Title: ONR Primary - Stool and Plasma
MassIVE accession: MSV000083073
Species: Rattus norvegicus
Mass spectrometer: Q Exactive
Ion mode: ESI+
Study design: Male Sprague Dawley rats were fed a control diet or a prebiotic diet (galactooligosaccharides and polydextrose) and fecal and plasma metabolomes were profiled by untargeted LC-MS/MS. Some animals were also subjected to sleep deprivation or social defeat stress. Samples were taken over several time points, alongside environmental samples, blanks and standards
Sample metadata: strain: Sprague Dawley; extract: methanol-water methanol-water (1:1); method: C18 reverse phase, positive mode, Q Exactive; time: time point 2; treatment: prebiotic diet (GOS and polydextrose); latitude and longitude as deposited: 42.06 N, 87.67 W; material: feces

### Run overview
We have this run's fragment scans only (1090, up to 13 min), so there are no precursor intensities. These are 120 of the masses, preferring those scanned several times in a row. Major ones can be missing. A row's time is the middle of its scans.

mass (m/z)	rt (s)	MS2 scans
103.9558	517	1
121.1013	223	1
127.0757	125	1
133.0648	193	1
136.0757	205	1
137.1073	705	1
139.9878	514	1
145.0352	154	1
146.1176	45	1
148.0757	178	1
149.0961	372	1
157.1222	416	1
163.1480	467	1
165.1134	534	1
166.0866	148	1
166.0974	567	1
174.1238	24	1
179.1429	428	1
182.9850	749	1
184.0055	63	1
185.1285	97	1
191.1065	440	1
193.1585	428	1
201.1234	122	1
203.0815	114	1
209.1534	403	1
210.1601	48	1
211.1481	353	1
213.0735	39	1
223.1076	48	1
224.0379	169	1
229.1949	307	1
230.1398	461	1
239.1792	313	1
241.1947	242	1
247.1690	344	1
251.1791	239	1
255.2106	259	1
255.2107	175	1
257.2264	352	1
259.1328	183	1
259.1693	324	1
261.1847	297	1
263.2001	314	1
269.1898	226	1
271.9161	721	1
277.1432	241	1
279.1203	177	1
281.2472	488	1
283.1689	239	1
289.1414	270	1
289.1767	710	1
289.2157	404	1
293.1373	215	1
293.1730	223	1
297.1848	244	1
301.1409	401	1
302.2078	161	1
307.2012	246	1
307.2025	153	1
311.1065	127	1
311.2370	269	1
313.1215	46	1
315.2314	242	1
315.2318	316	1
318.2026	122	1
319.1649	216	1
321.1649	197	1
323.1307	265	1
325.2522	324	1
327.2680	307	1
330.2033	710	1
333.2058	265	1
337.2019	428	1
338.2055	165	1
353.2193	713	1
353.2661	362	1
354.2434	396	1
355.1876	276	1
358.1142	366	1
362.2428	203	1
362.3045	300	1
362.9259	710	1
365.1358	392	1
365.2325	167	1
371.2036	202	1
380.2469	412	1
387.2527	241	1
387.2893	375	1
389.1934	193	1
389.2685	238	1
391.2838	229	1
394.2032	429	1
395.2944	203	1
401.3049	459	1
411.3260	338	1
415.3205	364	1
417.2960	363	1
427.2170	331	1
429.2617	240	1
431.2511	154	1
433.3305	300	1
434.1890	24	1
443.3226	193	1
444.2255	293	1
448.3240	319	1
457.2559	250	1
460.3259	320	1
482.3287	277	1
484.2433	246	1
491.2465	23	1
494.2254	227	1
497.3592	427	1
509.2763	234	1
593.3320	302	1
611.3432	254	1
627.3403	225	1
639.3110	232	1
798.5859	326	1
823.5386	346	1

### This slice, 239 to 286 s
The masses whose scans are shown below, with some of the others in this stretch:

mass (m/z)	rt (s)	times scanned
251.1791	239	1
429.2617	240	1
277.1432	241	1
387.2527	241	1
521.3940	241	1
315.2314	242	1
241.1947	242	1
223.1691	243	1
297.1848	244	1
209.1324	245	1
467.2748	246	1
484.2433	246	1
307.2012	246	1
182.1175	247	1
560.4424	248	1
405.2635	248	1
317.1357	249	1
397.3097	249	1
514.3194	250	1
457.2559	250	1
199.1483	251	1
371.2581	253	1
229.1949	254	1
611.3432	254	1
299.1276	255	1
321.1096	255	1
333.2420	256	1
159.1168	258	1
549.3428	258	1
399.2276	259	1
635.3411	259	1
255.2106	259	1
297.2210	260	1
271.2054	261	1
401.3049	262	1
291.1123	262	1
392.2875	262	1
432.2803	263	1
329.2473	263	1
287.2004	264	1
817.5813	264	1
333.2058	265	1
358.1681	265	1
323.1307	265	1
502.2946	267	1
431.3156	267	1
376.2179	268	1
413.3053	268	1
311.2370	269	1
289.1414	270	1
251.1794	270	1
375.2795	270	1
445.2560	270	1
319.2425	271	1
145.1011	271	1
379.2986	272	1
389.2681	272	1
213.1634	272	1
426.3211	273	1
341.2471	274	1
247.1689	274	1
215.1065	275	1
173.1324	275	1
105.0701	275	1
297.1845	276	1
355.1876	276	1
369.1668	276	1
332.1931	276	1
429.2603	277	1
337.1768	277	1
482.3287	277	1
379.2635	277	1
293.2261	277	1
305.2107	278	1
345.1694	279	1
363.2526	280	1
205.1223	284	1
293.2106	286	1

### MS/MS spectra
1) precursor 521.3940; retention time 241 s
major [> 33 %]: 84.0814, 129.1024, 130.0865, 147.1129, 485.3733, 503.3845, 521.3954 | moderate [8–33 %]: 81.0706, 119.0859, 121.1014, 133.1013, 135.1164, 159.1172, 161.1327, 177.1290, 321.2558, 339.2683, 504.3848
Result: Ion C30H53N2O5+, likely [M+H]+ of C30H52N2O5; structure open. (p = 0.96). Class: Steroids and steroid derivatives.
Annotated peaks: 81.0706 C6H9+; 84.0814 C5H10N+; 119.0859 C9H11+; 121.1014 C9H13+; 129.1024 C6H13N2O+; 130.0865 C6H12NO2+; 133.1013 C10H13+; 135.1164 C10H15+; 147.1129 C6H15N2O2+; 159.1172 C12H15+; 161.1327 C12H17+; 485.3733 C30H49N2O3+ (2 H2O lost); 503.3845 C30H51N2O4+ (H2O lost); 521.3954 C30H53N2O5+ (precursor)

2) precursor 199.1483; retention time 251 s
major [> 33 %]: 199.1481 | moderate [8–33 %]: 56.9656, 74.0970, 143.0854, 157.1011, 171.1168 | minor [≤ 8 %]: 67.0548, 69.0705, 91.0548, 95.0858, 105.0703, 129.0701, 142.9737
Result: The ion is C15H19+. A better scan would help confirm this. (p = 0.92).
Annotated peaks: 67.0548 C5H7+; 69.0705 C5H9+; 91.0548 C7H7+; 95.0858 C7H11+; 105.0703 C8H9+ (C7H10 lost); 129.0701 C10H9+ (C5H10 lost); 143.0854 C11H11+ (C4H8 lost); 157.1011 C12H13+ (C3H6 lost); 171.1168 C13H15+ (C2H4 lost); 199.1481 C15H19+ (precursor)

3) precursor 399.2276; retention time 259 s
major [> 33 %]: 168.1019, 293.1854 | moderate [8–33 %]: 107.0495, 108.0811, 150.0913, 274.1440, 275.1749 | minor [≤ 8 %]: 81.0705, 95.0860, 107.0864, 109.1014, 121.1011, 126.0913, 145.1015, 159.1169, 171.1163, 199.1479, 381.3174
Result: Ion C23H31N2O4+, likely [M+H]+ of C23H30N2O4; structure open. (p = 0.82).
Annotated peaks: 81.0705 C6H9+; 95.0860 C7H11+; 107.0495 C7H7O+; 107.0864 C8H11+; 108.0811 C7H10N+; 150.0913 C9H12NO+; 159.1169 C12H15+; 168.1019 C9H14NO2+; 274.1440 C16H20NO3+

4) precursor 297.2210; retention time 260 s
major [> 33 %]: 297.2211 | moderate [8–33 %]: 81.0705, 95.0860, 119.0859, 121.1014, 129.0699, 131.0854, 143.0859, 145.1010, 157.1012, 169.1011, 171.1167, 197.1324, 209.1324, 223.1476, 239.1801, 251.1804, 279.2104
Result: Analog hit: 7-hydroxy-10-(hydroxymethyl)-4,8,11,15-tetramethylbicyclo[11.2.0]pentadeca-4,8,14-trien-6-one | CC1=CC(=O)C(O)C(C)=CC(CO)C(C)CC2C=C(C)C2CC1 | [M+H-2H2O]+ | delta +14.0157 | +CH2. Ion formula C21H29O+. Likely change: one more CH2 (methylated form or homolog). The scaffold is a hypothesis.
Annotated peaks: 81.0705 C6H9+; 95.0860 C7H11+; 119.0859 C9H11+; 121.1014 C9H13+; 131.0854 C10H11+; 145.1010 C11H13+; 157.1012 C12H13+; 169.1011 C13H13+; 171.1167 C13H15+; 197.1324 C15H17+; 209.1324 C16H17+ (C5H12O lost); 223.1476 C17H19+ (C4H10O lost); 239.1801 C18H23+ (C3H6O lost); 251.1804 C19H23+ (C2H6O lost); 279.2104 C21H27+ (H2O lost); 297.2211 C21H29O+ (precursor)

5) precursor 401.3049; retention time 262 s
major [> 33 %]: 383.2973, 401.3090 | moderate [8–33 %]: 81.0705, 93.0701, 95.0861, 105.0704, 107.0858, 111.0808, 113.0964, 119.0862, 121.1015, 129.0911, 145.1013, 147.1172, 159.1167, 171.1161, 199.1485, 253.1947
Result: Low-mass fragments fit 159.1167 C12H15+, 147.1172 C11H15+, 145.1013 C11H13+, 129.0911 C7H13O2+, 121.1015 C9H13+, 119.0862 C9H11+, 113.0964 C7H13O+, 111.0808 C7H11O+, 107.0858 C8H11+, 105.0704 C8H9+, 95.0861 C7H11+, 93.0701 C7H9+, 81.0705 C6H9+.

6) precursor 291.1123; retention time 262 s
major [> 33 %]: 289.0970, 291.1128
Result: Ranked ion formulas (unconfirmed): C18H15N2O2+ 0.67; C10H19N4O4S+ 0.13. If right, neutral C18H14N2O2, [M+H]+.

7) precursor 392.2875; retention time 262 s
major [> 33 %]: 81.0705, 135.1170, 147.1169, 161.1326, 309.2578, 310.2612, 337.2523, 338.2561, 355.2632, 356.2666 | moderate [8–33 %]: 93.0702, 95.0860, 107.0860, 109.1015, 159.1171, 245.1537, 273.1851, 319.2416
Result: [M+H]+ of C24H38O4; probably 12-Ketolithocholic acid, CC(CCC(=O)O)C1CCC2C3CCC4CC(O)CCC4(C)C3CC(=O)C12C or a near isomer. (p = 0.78) Class: Steroids and steroid derivatives. What was isolated is the M+1 isotope of that ion.

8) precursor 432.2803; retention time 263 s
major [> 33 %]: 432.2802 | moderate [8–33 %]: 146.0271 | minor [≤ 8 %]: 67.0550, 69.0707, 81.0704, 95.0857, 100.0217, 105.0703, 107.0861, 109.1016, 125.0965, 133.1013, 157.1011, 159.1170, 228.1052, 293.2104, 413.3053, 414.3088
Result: Best ion formula, uncertain: C24H40NaO5+. What was isolated is the M+1 isotope of that ion. (p = 0.51)

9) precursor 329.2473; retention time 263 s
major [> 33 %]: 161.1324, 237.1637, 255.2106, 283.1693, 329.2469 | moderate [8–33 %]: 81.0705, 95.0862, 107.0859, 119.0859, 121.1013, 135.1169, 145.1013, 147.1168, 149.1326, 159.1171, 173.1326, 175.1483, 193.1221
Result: Low-mass fragments fit 173.1326 C13H17+, 161.1324 C12H17+, 159.1171 C12H15+, 149.1326 C11H17+, 147.1168 C11H15+, 145.1013 C11H13+, 135.1169 C10H15+, 121.1013 C9H13+, 119.0859 C9H11+, 107.0859 C8H11+, 95.0862 C7H11+, 81.0705 C6H9+.

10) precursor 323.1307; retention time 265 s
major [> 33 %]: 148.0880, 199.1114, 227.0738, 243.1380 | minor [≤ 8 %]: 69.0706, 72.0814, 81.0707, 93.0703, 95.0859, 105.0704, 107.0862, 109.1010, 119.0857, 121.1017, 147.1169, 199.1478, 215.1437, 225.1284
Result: Ranked ion formulas (unconfirmed): C17H23O4S+ 0.71. If C17H23O4S+: peaks explained: 243.1380 C16H19O2+, 227.0738 C11H15O3S+, 225.1284 C16H17O+, 215.1437 C15H19O+, 199.1478 C15H19+, 199.1114 C14H15O+, 147.1169 C11H15+, 121.1017 C9H13+, 119.0857 C9H11+, 109.1010 C8H13+, 107.0862 C8H11+, 105.0704 C8H9+, 95.0859 C7H11+, 93.0703 C7H9+, 81.0707 C6H9+, 69.0706 C5H9+.

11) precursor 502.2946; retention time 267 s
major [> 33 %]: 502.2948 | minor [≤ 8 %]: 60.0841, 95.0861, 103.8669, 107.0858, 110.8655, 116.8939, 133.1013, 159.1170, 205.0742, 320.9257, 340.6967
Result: Best ion formula, uncertain: C32H40NO4+. (p = 0.65).
Annotated peaks: 95.0861 C7H11+; 107.0858 C8H11+; 133.1013 C10H13+; 159.1170 C12H15+; 205.0742 C11H11NO3+•; 502.2948 C32H40NO4+ (precursor)

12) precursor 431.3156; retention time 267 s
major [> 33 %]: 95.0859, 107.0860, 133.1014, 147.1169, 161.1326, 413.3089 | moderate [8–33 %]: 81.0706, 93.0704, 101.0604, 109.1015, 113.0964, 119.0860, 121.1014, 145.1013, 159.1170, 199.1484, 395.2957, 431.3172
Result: The ion is C27H43O4+. (p = 1.00).
Annotated peaks: 81.0706 C6H9+; 93.0704 C7H9+; 95.0859 C7H11+; 101.0604 C5H9O2+; 107.0860 C8H11+; 109.1015 C8H13+; 113.0964 C7H13O+; 119.0860 C9H11+; 121.1014 C9H13+; 133.1014 C10H13+; 145.1013 C11H13+; 147.1169 C11H15+; 159.1170 C12H15+; 161.1326 C12H17+; 199.1484 C15H19+; 395.2957 C27H39O2+ (2 H2O lost); 431.3172 C27H43O4+ (precursor)

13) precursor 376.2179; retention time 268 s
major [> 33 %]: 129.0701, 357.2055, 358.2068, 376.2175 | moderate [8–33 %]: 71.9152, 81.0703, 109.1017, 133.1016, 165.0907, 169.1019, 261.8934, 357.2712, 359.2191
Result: Best ion formula, uncertain: C20H32NaO5+. What was isolated is the M+1 isotope of that ion. (p = 0.66)

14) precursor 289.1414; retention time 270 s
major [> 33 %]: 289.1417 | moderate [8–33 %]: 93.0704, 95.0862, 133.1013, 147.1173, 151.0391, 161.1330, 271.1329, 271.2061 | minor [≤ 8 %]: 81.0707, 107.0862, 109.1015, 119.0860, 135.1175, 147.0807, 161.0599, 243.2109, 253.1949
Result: The ion is C15H22NaO4+. This ion alone may not settle the call. (p = 0.91).
Annotated peaks: 81.0707 C6H9+; 93.0704 C7H9+; 95.0862 C7H11+; 107.0862 C8H11+; 109.1015 C8H13+; 119.0860 C9H11+; 133.1013 C10H13+; 135.1175 C10H15+; 147.0807 C10H11O+; 147.1173 C11H15+; 151.0391 C8H7O3+; 161.0599 C10H9O2+; 161.1330 C12H17+; 289.1417 C15H22NaO4+ (precursor)

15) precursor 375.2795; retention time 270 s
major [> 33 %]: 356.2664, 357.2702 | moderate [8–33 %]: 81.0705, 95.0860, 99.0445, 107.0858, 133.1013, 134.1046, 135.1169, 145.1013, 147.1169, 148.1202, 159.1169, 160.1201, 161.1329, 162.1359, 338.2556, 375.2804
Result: Low-mass fragments fit 161.1329 C12H17+, 159.1169 C12H15+, 147.1169 C11H15+, 145.1013 C11H13+, 135.1169 C10H15+, 133.1013 C10H13+, 107.0858 C8H11+, 99.0445 C5H7O2+, 95.0860 C7H11+, 81.0705 C6H9+.

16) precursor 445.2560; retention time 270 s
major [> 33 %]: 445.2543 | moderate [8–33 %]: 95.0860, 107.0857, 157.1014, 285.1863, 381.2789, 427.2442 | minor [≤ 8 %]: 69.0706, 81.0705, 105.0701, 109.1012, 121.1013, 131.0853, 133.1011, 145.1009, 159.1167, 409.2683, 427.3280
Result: Ion C24H38NaO6+, likely [M+Na]+ of C24H38O6; structure open. (p = 0.75).
Annotated peaks: 69.0706 C5H9+; 81.0705 C6H9+; 95.0860 C7H11+; 105.0701 C8H9+; 107.0857 C8H11+; 109.1012 C8H13+; 121.1013 C9H13+; 131.0853 C10H11+; 133.1011 C10H13+; 145.1009 C11H13+; 157.1014 C12H13+; 159.1167 C12H15+; 285.1863 C19H25O2+; 445.2543 C24H38NaO6+ (precursor)

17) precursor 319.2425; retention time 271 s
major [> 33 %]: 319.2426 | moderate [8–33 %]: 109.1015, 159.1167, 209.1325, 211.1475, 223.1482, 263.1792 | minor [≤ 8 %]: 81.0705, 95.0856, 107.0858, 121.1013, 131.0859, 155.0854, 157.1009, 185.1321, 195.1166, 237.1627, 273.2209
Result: Best ion formula, uncertain: C24H31+. A better scan would help confirm this. (p = 0.69).
Annotated peaks: 81.0705 C6H9+; 95.0856 C7H11+; 107.0858 C8H11+; 109.1015 C8H13+; 121.1013 C9H13+; 131.0859 C10H11+; 155.0854 C12H11+; 157.1009 C12H13+; 159.1167 C12H15+; 185.1321 C14H17+; 195.1166 C15H15+; 209.1325 C16H17+; 211.1475 C16H19+; 223.1482 C17H19+ (C7H12 lost); 263.1792 C20H23+ (C4H8 lost); 319.2426 C24H31+ (precursor)

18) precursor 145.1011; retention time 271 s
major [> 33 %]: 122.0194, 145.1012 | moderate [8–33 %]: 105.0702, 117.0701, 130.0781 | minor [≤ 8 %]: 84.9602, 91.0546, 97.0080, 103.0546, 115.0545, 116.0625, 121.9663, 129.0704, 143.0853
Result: The ion is C11H13+.

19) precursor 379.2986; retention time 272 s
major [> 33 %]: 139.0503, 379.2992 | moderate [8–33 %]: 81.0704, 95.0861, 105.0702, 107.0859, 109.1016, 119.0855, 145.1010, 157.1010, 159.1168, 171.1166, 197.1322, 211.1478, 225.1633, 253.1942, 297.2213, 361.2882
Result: The ion is C27H39O+. (p = 1.00). Class: Steroids and steroid derivatives.
Annotated peaks: 81.0704 C6H9+; 95.0861 C7H11+; 105.0702 C8H9+; 107.0859 C8H11+; 109.1016 C8H13+; 119.0855 C9H11+; 145.1010 C11H13+; 157.1010 C12H13+; 159.1168 C12H15+; 171.1166 C13H15+; 197.1322 C15H17+; 211.1478 C16H19+; 225.1633 C17H21+; 297.2213 C21H29O+ (C6H10 lost); 379.2992 C27H39O+ (precursor)

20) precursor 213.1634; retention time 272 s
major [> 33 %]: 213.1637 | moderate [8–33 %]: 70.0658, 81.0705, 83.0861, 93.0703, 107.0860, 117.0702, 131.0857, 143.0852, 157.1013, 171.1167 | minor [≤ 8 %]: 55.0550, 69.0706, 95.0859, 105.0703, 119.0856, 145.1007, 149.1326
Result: Losses from the precursor: C3H6 to 171.1167, C4H8 to 157.1013, C5H8 to 145.1007. Low-mass fragments fit 171.1167 C13H15+, 157.1013 C12H13+, 149.1326 C11H17+, 143.0852 C11H11+, 131.0857 C10H11+, 119.0856 C9H11+, 117.0702 C9H9+, 107.0860 C8H11+, 105.0703 C8H9+, 95.0859 C7H11+, 93.0703 C7H9+, 83.0861 C6H11+, 81.0705 C6H9+, 69.0706 C5H9+.

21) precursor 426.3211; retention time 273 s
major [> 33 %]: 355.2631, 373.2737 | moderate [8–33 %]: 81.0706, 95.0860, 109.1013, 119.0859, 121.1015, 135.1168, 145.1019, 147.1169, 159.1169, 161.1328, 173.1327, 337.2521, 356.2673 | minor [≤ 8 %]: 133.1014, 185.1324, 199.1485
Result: Likely Muricholic acid, CC(CCC(=O)O)C1CCC2C3C(O)C(O)C4CC(O)CCC4(C)C3CCC12C (C24H40O5, [M+NH4]+). (p = 0.73).
Structure candidates for C24H40O5 [M+NH4]+, most likely first: Muricholic acid, CC(CCC(=O)O)C1CCC2C3C(O)C(O)C4CC(O)CCC4(C)C3CCC12C (73%); CC(CCC(=O)O)C1CCC2C3C(O)CC4CC(O)CCC4(C)C3C(O)CC12C (5%); other (22%)
Annotated peaks: 81.0706 C6H9+; 95.0860 C7H11+; 109.1013 C8H13+; 119.0859 C9H11+; 121.1015 C9H13+; 133.1014 C10H13+; 135.1168 C10H15+; 145.1019 C11H13+; 147.1169 C11H15+; 159.1169 C12H15+; 161.1328 C12H17+; 173.1327 C13H17+; 185.1324 C14H17+; 199.1485 C15H19+; 337.2521 C24H33O+; 355.2631 C24H35O2+; 373.2737 C24H37O3+ (2 H2O + NH3 lost)

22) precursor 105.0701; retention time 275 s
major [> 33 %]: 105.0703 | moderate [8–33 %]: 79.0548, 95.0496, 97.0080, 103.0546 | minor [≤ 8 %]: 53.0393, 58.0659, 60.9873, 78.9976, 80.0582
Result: The ion is C8H9+. May be an in-source fragment.

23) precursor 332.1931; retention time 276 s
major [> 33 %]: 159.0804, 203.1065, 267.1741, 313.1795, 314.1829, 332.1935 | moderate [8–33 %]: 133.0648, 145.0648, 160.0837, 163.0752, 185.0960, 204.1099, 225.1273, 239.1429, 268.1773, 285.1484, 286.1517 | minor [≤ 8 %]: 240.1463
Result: Tentatively 15-Hydroxy-7-oxodehydroabietic acid, CC(C)(O)c1ccc2c(c1)C(=O)CC1C(C)(C(=O)O)CCCC21C or a related isomer (C20H26O4, [M+H]+). What was isolated is the M+1 isotope of that ion. (p = 0.66)

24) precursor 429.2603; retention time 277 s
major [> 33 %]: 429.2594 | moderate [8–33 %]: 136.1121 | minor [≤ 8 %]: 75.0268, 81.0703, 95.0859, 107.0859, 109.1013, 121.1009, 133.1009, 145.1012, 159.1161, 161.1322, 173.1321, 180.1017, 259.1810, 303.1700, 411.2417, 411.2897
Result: Ion C24H38NaO5+, likely [M+Na]+ of C24H38O5; structure open. A better scan would help confirm this. (p = 0.78).
Structure candidates for C24H38O5 [M+Na]+, most likely first: 3-alpha-7-beta-12-keto, CC(CCC(=O)O)C1CCC2C3C(O)CC4CC(O)CCC4(C)C3CC(=O)C12C (12%); other (88%)
Annotated peaks: 81.0703 C6H9+; 95.0859 C7H11+; 107.0859 C8H11+; 109.1013 C8H13+; 121.1009 C9H13+; 133.1009 C10H13+; 145.1012 C11H13+; 161.1322 C12H17+; 173.1321 C13H17+; 429.2594 C24H38NaO5+ (precursor)

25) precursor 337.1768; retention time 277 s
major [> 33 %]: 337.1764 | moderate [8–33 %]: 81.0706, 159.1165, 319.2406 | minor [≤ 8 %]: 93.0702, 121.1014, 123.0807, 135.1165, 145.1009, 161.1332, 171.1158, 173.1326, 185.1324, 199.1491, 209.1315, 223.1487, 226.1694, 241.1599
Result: Ion C20H26NaO3+, likely [M+Na]+ of C20H26O3; structure open. A better scan would help confirm this. (p = 0.82).
Structure candidates for C20H26O3 [M+Na]+, most likely first: 4-Oxoretinoic acid, CC(C=CC1=C(C)C(=O)CCC1(C)C)=CC=CC(C)=CC(=O)O (29%); CC1CC(=O)CC2=CCC3C4CCC(=O)C4(C)CCC3C21C=O (6%); other (65%)
Annotated peaks: 81.0706 C6H9+; 93.0702 C7H9+; 121.1014 C9H13+; 123.0807 C8H11O+; 135.1165 C10H15+; 145.1009 C11H13+; 159.1165 C12H15+; 161.1332 C12H17+; 173.1326 C13H17+; 185.1324 C14H17+; 199.1491 C15H19+; 223.1487 C17H19+; 241.1599 C17H21O+ (C3H5NaO2 lost); 337.1764 C20H26NaO3+ (precursor)

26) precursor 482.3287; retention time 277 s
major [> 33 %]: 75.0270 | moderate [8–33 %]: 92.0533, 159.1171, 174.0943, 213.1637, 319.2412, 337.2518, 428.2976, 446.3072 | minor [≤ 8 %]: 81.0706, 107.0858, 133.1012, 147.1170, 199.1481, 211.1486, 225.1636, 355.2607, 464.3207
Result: Tentatively CSCCNC(=O)CCC(C)C1CCC2C3C(O)CC4CC(O)CCC4(C)C3CC(O)C12C or a related isomer (C27H47NO4S, [M+H]+). (p = 0.52).
Structure candidates for C27H47NO4S [M+H]+, most likely first: CSCCNC(=O)CCC(C)C1CCC2C3C(O)CC4CC(O)CCC4(C)C3CC(O)C12C (36%); CSCCNC(=O)CCC(C)C1CCC2C3C(O)C(O)C4CC(O)CCC4(C)C3CCC12C (14%); CSCCNC(=O)CCC(C)C1C(O)CC2C3C(O)CC4CC(O)CCC4(C)C3CCC21C (in silico) (3%); other (47%)
Annotated peaks: 75.0270 C3H7S+; 81.0706 C6H9+; 92.0533 C3H10NS+; 107.0858 C8H11+; 133.1012 C10H13+; 147.1170 C11H15+; 159.1171 C12H15+; 174.0943 C8H16NOS+; 199.1481 C15H19+; 211.1486 C16H19+; 213.1637 C16H21+; 225.1636 C17H21+; 428.2976 C27H42NOS+ (3 H2O lost); 464.3207 C27H46NO3S+ (H2O lost)

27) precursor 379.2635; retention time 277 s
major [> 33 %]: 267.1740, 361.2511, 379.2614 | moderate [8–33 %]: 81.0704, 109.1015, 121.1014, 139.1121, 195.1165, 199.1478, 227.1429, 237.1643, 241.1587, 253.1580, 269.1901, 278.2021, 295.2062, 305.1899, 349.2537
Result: Losses from the precursor: CH2O to 349.2537. Low-mass fragments fit 139.1121 C9H15O+, 121.1014 C9H13+, 109.1015 C8H13+, 81.0704 C6H9+.

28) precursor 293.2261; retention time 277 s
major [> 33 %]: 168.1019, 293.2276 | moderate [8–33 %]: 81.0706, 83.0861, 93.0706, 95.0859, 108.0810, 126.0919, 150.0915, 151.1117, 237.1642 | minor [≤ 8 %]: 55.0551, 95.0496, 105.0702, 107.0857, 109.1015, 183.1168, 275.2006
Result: Best ion formula, uncertain: C22H29+. This ion alone may not settle the call. Much of the strong signal is not assigned to this ion.

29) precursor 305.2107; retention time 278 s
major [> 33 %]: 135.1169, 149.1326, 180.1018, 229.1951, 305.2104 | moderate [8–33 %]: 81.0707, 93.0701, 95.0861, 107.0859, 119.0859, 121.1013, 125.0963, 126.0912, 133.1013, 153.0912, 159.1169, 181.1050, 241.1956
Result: The ion is C19H29O3+. (p = 1.00).
Annotated peaks: 81.0707 C6H9+; 93.0701 C7H9+; 95.0861 C7H11+; 107.0859 C8H11+; 119.0859 C9H11+; 121.1013 C9H13+; 125.0963 C8H13O+; 133.1013 C10H13+; 135.1169 C10H15+; 149.1326 C11H17+; 153.0912 C9H13O2+; 159.1169 C12H15+; 229.1951 C17H25+ (C2H4O3 lost); 241.1956 C18H25+ (CH2O2 + H2O lost); 305.2104 C19H29O3+ (precursor)

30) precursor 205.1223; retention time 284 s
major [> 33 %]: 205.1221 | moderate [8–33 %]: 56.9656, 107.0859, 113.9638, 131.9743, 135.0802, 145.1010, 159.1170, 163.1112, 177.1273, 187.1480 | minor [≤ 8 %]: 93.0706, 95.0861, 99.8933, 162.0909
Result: The ion is C13H17O2+. (p = 0.97).
Annotated peaks: 93.0706 C7H9+; 95.0861 C7H11+; 107.0859 C8H11+ (C5H6O2 lost); 135.0802 C9H11O+ (C4H6O lost); 145.1010 C11H13+ (C2H4O2 lost); 159.1170 C12H15+ (CH2O2 lost); 163.1112 C11H15O+ (C2H2O lost); 177.1273 C12H17O+ (CO lost); 205.1221 C13H17O2+ (precursor)

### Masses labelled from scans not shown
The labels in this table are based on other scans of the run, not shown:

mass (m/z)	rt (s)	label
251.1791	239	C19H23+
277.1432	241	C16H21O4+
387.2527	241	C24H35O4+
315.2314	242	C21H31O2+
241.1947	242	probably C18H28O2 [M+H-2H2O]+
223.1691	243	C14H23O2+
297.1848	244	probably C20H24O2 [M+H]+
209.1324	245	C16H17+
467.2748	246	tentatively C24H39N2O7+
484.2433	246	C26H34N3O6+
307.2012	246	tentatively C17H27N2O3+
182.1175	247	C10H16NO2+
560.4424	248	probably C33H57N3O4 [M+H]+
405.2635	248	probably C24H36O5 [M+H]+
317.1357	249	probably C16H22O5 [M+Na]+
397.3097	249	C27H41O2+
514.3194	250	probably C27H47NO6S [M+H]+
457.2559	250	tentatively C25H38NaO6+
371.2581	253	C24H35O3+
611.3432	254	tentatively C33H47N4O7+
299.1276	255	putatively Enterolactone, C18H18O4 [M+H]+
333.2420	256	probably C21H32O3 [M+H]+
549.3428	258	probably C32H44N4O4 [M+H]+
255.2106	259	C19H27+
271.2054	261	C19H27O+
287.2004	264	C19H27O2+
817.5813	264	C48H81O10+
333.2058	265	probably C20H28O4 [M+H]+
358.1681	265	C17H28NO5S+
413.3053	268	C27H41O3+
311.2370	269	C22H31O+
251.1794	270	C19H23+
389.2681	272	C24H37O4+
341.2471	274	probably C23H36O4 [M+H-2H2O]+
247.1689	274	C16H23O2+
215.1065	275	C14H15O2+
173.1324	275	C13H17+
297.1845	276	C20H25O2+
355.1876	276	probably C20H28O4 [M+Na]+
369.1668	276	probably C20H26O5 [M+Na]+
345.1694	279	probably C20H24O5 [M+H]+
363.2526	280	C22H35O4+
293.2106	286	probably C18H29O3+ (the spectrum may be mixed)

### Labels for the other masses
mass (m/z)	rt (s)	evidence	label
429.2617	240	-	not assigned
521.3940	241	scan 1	probably C30H52N2O5 [M+H]+
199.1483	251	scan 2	probably C15H19+
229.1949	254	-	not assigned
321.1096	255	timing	probably [M+Na]+ of the molecule that gives 299.1276 (putatively Enterolactone)
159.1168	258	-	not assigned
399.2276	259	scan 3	probably C23H30N2O4 [M+H]+
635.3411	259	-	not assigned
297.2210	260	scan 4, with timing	probably [M+H-2H2O]+ of the molecule that gives 333.2420 (C21H32O3)
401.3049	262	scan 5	not assigned
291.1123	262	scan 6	not assigned
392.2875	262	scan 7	perhaps an isotope peak of C24H39O4+
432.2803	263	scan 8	perhaps an isotope peak of C24H40NaO5+
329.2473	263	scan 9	not assigned
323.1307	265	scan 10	not assigned
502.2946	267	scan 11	tentatively C32H40NO4+
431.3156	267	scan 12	C27H43O4+
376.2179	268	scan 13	perhaps an isotope peak of C20H32NaO5+
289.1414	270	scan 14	probably C15H22NaO4+
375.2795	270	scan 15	not assigned
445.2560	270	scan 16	probably C24H38O6 [M+Na]+
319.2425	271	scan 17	tentatively C24H31+
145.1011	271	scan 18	probably C11H13+
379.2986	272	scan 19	C27H39O+
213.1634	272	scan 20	not assigned
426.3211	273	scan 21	likely Muricholic acid, C24H40O5 [M+NH4]+
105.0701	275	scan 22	probably C8H9+
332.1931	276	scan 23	perhaps an isotope peak of C20H27O4+
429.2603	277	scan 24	probably C24H38O5 [M+Na]+
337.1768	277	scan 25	probably C20H26O3 [M+Na]+
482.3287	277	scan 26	tentatively CSCCNC(=O)CCC(C)C1CCC2C3C(O)CC4CC(O)CCC4(C)C3CC(O)C12C or an isomer, C27H47NO4S [M+H]+
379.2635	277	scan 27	not assigned
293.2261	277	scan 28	tentatively C22H29+ (the spectrum may be mixed)
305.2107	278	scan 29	C19H29O3+
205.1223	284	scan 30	C13H17O2+

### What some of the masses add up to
- At 255 s, 2 masses probably come from one molecule, putatively Enterolactone (C18H18O4): 299.1276 [M+H]+ and 321.1096 [M+Na]+.
- At 256 s, 2 masses probably come from one molecule, C21H32O3: 333.2420 [M+H]+ and 297.2210 [M+H-2H2O]+.